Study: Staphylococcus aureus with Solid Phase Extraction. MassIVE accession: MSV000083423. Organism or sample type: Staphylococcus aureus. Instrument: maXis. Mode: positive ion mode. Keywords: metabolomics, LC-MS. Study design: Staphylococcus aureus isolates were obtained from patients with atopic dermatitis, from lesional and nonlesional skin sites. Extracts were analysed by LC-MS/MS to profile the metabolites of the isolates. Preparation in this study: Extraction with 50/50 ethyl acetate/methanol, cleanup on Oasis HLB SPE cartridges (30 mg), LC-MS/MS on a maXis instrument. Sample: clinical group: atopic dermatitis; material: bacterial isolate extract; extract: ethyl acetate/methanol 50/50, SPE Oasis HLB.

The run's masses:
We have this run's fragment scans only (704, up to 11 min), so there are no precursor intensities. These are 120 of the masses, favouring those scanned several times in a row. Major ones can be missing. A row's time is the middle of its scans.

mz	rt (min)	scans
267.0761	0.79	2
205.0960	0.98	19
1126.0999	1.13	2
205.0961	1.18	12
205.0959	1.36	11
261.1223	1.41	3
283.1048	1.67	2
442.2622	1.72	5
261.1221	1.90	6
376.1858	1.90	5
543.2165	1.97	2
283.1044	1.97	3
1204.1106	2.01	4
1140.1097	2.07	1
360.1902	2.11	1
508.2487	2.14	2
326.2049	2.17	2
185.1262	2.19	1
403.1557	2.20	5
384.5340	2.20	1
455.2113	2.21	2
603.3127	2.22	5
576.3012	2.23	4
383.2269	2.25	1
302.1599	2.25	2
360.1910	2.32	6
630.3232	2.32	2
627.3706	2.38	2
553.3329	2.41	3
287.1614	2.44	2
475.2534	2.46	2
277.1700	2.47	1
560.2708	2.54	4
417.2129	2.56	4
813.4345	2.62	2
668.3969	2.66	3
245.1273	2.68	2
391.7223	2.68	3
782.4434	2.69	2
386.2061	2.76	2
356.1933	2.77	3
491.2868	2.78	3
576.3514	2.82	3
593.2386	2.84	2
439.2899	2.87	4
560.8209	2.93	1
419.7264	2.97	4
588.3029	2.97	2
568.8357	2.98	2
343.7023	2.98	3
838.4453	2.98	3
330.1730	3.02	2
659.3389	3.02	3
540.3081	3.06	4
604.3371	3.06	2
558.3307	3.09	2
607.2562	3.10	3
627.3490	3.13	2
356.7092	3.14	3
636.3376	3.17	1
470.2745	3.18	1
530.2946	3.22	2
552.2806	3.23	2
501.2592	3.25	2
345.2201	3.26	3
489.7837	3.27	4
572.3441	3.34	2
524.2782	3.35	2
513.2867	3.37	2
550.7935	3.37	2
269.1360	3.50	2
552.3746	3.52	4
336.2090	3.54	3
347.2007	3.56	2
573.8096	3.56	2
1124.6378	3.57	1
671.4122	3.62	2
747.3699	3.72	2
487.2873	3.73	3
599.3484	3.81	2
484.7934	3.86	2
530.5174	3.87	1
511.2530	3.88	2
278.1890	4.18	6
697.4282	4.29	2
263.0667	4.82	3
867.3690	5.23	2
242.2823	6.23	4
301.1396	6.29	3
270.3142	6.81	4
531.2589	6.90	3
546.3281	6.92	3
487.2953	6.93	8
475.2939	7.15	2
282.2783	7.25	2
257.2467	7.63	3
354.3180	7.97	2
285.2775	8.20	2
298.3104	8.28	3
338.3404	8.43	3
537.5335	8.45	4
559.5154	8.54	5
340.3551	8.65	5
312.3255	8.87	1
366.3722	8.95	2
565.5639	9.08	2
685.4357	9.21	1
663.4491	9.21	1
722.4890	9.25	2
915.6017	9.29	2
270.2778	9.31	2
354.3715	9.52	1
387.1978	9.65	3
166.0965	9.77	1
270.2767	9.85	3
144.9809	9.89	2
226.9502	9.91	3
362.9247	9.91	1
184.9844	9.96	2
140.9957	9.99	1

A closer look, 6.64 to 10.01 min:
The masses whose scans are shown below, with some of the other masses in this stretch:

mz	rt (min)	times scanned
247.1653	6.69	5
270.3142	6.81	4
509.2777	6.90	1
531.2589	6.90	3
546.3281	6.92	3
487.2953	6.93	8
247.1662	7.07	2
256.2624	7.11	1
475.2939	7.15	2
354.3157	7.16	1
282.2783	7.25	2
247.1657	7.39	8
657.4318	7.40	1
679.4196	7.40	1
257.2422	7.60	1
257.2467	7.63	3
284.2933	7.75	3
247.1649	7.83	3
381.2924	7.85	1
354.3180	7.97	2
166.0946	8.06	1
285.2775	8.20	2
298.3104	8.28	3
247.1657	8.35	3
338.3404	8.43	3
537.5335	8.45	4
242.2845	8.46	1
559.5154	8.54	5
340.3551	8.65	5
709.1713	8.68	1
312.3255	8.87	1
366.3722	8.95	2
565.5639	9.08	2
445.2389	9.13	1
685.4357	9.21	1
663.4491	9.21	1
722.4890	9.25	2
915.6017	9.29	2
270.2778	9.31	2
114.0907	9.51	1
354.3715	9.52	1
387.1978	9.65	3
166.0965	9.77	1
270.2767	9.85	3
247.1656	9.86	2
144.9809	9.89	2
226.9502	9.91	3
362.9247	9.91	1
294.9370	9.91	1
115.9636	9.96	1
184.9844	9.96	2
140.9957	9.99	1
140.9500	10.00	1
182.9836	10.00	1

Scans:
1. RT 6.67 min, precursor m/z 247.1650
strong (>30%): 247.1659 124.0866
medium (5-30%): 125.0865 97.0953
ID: Tentative composition C12H19N6+. This scan alone may not settle the call. Estimated probability 0.86.
Annotated peaks:
124.0866 C6H10N3+
247.1659 C12H19N6+ (precursor)

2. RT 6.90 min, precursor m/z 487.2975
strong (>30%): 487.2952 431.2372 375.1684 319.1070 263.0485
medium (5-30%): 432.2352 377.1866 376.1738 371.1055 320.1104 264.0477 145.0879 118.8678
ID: Tentatively CC(C)(C)c1cc2c(c(C(C)(C)C)c1)OP(=O)(O)Oc1c(cc(C(C)(C)C)cc1C(C)(C)C)C2 (C29H43O4P, [M+H]+). Estimated probability 0.51. Likely class: Organic phosphoric acids and derivatives.
Annotated peaks:
319.1070 C17H20O4P+
375.1684 C21H28O4P+
377.1866 C21H30O4P+
431.2372 C25H36O4P+ (loss of C4H8)
487.2952 C29H44O4P+ (precursor)
Ranked candidates for C29H43O4P [M+H]+:
CC(C)(C)c1cc2c(c(C(C)(C)C)c1)OP(=O)(O)Oc1c(cc(C(C)(C)C)cc1C(C)(C)C)C2 51%
CC(C)(C)c1ccc2c(C(C)(C)C)c1Cc1c(C(C)(C)C)ccc(c1C(C)(C)C)OP(=O)(O)O2 4%
COP1(=O)Oc2c(cc(C(C)(C)C)cc2C(C)(C)C)-c2cc(C(C)(C)C)cc(C(C)(C)C)c2O1 4%
CC(C)(C)c1cc2c(c(C(C)(C)C)c1)Cc1c(cc(C(C)(C)C)cc1C(C)(C)C)OP(=O)(O)O2 4%
none of these 37%

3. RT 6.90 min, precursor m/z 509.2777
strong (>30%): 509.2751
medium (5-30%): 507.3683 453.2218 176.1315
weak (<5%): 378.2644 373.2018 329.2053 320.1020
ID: Comes out with scan 2, and together they fit one molecule, C29H43O4P, as [M+H]+ there and [M+Na]+ here. The ion is then C29H43NaO4P+.

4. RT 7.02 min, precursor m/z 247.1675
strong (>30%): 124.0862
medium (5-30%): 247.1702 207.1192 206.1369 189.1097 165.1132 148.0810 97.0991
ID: Tentative composition C12H19N6+. This scan alone may not settle the call. Estimated probability 0.89.
Annotated peaks:
97.0991 C7H13+
124.0862 C6H10N3+
165.1132 C8H13N4+ (loss of C4H6N2)
206.1369 C10H16N5+ (loss of C2H3N)

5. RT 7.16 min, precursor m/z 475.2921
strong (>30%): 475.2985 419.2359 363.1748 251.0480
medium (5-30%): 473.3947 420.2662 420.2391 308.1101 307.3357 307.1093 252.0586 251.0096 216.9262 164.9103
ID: The ion is C28H44O4P+.

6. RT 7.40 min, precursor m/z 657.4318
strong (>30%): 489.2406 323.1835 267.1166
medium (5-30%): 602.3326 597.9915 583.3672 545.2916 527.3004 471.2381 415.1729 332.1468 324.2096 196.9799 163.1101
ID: Tentatively CC(C)(C)c1cc(CCC(=O)OCC(CO)(CO)COC(=O)CCc2cc(C(C)(C)C)c(O)c(C(C)(C)C)c2)cc(C(C)(C)C)c1O (C39H60O8, [M+H]+). Estimated probability 0.53. Likely class: Benzene and substituted derivatives. This scan alone may not settle the call.
Annotated peaks:
163.1101 C11H15O+
267.1166 C21H15+
323.1835 C18H27O5+
415.1729 C23H27O7+
471.2381 C27H35O7+
527.3004 C31H43O7+
583.3672 C35H51O7+ (loss of C4H10O)
Ranked candidates for C39H60O8 [M+H]+:
CC(C)(C)c1cc(CCC(=O)OCC(CO)(CO)COC(=O)CCc2cc(C(C)(C)C)c(O)c(C(C)(C)C)c2)cc(C(C)(C)C)c1O 53%
CC(C)(C)c1cc(CCC(=O)OCC(C)(COC(=O)CCc2cc(C(C)(C)C)c(O)c(C(C)(C)C)c2)C(O)O)cc(C(C)(C)C)c1O 3%
none of these 44%

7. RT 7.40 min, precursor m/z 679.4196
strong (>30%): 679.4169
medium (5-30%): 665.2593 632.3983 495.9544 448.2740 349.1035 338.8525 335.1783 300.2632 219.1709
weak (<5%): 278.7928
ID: The ion is C39H60NaO8+. Estimated probability 0.93. Likely class: Benzene and substituted derivatives. Another ion of the same compound would help confirm this.
Annotated peaks:
219.1709 C13H24NaO+
679.4169 C39H60NaO8+ (precursor)

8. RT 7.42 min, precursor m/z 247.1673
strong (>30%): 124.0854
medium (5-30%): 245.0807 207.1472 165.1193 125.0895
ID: The ion is C12H19N6+. This scan alone may not settle the call. Estimated probability 0.94.
Annotated peaks:
124.0854 C6H10N3+

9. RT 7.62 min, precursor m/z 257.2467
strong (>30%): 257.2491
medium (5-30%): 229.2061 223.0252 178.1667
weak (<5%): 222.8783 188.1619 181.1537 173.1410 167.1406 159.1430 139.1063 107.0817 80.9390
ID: Tentative composition C16H33O2+. This scan alone may not settle the call.

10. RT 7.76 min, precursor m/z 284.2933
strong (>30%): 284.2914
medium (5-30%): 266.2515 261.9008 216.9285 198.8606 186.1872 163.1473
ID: Tentative composition C18H38NO+.

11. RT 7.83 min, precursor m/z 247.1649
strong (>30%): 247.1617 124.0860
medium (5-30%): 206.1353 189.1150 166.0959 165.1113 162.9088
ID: The ion at 124.0860 would be the monomer if this is a proton-bound dimer. Formula: undetermined. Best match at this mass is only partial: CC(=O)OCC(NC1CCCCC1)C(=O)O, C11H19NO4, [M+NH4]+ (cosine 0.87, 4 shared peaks).

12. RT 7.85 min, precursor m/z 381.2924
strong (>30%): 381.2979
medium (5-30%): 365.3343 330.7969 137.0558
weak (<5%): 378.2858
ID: The ion is C21H42NaO4+. Another ion of the same compound would help confirm this.

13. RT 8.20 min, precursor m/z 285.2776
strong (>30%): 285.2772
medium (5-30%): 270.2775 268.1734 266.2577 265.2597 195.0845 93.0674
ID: The ion is C18H37O2+. This scan alone may not settle the call.

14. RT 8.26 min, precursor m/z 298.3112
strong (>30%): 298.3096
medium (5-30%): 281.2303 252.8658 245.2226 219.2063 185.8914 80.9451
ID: Tentative composition C19H40NO+. This scan alone may not settle the call.

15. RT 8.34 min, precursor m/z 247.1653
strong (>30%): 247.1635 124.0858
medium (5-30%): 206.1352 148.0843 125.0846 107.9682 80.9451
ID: Tentative composition C12H19N6+. This scan alone may not settle the call. Estimated probability 0.86.
Annotated peaks:
124.0858 C6H10N3+
247.1635 C12H19N6+ (precursor)

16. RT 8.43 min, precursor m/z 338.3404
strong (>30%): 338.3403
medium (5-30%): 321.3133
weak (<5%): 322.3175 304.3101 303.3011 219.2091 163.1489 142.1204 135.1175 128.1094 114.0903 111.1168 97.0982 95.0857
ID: Probably FA 22:1 amide, C22H43NO, as [M+H]+. Estimated probability 0.90.
Annotated peaks:
95.0857 C7H11+
111.1168 C8H15+
114.0903 C6H12NO+
135.1175 C10H15+
142.1204 C8H16NO+
163.1489 C12H19+
303.3011 C22H39+ (loss of H2O + NH3)
321.3133 C22H41O+ (loss of NH3)
338.3403 C22H44NO+ (precursor)

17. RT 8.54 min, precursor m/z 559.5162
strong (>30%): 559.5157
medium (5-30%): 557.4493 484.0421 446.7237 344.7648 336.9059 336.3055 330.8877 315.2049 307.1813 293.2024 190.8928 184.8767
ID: The ion is C34H68N2NaO2+. Another ion of the same compound would help confirm this.

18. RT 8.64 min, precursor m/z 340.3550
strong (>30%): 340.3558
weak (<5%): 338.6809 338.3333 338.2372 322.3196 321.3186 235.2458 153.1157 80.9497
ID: The ion is C22H46NO+. This scan alone may not settle the call.

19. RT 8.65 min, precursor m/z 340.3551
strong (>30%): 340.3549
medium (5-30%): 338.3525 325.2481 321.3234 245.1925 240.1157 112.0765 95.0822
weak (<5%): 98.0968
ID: Tentative composition C22H46NO+. This scan alone may not settle the call.

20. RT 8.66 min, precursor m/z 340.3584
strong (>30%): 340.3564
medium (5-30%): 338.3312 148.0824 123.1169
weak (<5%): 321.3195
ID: The ion is C22H46NO+. This scan alone may not settle the call.

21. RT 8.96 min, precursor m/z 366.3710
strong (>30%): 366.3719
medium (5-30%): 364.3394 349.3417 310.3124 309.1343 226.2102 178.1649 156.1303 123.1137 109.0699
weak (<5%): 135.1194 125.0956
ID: Tentative composition C24H48NO+. This spectrum alone may not be enough to confirm it.

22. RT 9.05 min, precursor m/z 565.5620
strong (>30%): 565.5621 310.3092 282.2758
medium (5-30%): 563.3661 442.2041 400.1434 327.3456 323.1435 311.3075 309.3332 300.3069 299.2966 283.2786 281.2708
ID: [M+H]+ of C36H72N2O2; a weak lead is N-[2-(hexadecanoylamino)ethyl]octadecanamide, CCCCCCCCCCCCCCCCCC(=O)NCCNC(=O)CCCCCCCCCCCCCCC or something close to it. This scan alone may not settle the call. Estimated probability 0.68.
Annotated peaks:
282.2758 C18H36NO+
299.2966 C19H39O2+
310.3092 C20H40NO+
311.3075 C19H39N2O+
565.5621 C36H73N2O2+ (precursor)

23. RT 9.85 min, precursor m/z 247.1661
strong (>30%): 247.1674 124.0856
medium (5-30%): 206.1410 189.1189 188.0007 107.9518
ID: Tentative composition C12H19N6+. This scan alone may not settle the call. Estimated probability 0.90.
Annotated peaks:
124.0856 C6H10N3+
206.1410 C10H16N5+ (loss of C2H3N)
247.1674 C12H19N6+ (precursor)

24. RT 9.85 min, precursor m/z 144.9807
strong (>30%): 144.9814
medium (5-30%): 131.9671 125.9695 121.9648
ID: Tentative composition C2H7ClO3P+.

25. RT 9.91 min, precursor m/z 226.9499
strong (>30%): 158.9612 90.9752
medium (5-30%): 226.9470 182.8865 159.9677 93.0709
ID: Likely salt cluster ion. Estimated probability 0.80.

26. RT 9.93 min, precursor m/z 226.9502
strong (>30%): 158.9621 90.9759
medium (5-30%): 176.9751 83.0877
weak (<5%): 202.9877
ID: Likely salt cluster ion. Estimated probability 0.97.

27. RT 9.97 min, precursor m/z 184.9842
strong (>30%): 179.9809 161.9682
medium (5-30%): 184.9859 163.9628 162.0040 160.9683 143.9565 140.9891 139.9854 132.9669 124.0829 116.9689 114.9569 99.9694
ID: Likely inorganic or metal-containing ion. Estimated probability 0.80.

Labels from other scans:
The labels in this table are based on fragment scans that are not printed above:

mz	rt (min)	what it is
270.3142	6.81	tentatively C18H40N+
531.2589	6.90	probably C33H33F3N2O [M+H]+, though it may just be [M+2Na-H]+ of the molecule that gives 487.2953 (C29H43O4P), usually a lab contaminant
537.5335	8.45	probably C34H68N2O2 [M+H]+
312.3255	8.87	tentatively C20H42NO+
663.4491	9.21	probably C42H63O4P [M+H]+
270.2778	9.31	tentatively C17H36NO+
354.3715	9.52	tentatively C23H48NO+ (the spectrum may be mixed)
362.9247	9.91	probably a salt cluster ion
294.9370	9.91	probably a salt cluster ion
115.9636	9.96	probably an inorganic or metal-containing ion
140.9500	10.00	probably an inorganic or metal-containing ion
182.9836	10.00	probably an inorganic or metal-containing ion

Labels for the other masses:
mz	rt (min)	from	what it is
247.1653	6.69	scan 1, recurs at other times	tentatively C12H19N6+ (perhaps background, or a peak's tail)
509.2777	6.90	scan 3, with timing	probably [M+Na]+ of the molecule that gives 487.2953 (C29H43O4P), usually a lab contaminant
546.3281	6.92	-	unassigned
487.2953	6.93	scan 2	tentatively CC(C)(C)c1cc2c(c(C(C)(C)C)c1)OP(=O)(O)Oc1c(cc(C(C)(C)C)cc1C(C)(C)C)C2, C29H43O4P [M+H]+, usually a lab contaminant
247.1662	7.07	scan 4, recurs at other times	tentatively C12H19N6+ (perhaps background, or a peak's tail)
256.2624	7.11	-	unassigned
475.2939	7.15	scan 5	probably C28H44O4P+
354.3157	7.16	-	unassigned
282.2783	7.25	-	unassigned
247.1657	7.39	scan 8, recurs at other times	probably C12H19N6+ (perhaps background, or a peak's tail)
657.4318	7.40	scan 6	tentatively CC(C)(C)c1cc(CCC(=O)OCC(CO)(CO)COC(=O)CCc2cc(C(C)(C)C)c(O)c(C(C)(C)C)c2)cc(C(C)(C)C)c1O, C39H60O8 [M+H]+, usually a lab contaminant
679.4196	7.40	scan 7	probably C39H60NaO8+
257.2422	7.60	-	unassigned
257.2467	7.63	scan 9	tentatively C16H33O2+
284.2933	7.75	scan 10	tentatively C18H38NO+
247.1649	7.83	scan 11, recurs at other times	unassigned (perhaps background, or a peak's tail)
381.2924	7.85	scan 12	probably C21H42NaO4+
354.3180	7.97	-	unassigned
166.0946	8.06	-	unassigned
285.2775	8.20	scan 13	probably C18H37O2+
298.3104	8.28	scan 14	tentatively C19H40NO+
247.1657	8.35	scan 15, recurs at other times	tentatively C12H19N6+ (perhaps background, or a peak's tail)
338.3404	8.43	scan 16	likely FA 22:1 amide, C22H43NO [M+H]+, usually a lab contaminant
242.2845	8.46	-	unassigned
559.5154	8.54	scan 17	probably C34H68N2NaO2+
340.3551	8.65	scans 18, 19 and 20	probably C22H46NO+
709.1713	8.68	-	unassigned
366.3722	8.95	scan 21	tentatively C24H48NO+
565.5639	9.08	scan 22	tentatively N-[2-(hexadecanoylamino)ethyl]octadecanamide or an isomer, C36H72N2O2 [M+H]+, usually a lab contaminant
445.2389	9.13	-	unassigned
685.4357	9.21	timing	probably [M+Na]+ of the molecule that gives 663.4491 (C42H63O4P)
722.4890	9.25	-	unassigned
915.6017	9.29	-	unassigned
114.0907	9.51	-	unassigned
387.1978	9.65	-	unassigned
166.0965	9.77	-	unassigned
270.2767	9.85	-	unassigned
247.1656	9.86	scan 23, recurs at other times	tentatively C12H19N6+ (perhaps background, or a peak's tail)
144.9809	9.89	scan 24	tentatively C2H7ClO3P+
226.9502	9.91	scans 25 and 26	probably a salt cluster ion
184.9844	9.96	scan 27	probably an inorganic or metal-containing ion
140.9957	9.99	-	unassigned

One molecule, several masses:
- At 6.93 min, 2 masses probably come from one molecule, tentatively CC(C)(C)c1cc2c(c(C(C)(C)C)c1)OP(=O)(O)Oc1c(cc(C(C)(C)C)cc1C(C)(C)C)C2 (C29H43O4P), usually a lab contaminant: 487.2953 [M+H]+ and 509.2777 [M+Na]+.
- At 9.21 min, 2 masses probably come from one molecule, C42H63O4P: 663.4491 [M+H]+ and 685.4357 [M+Na]+.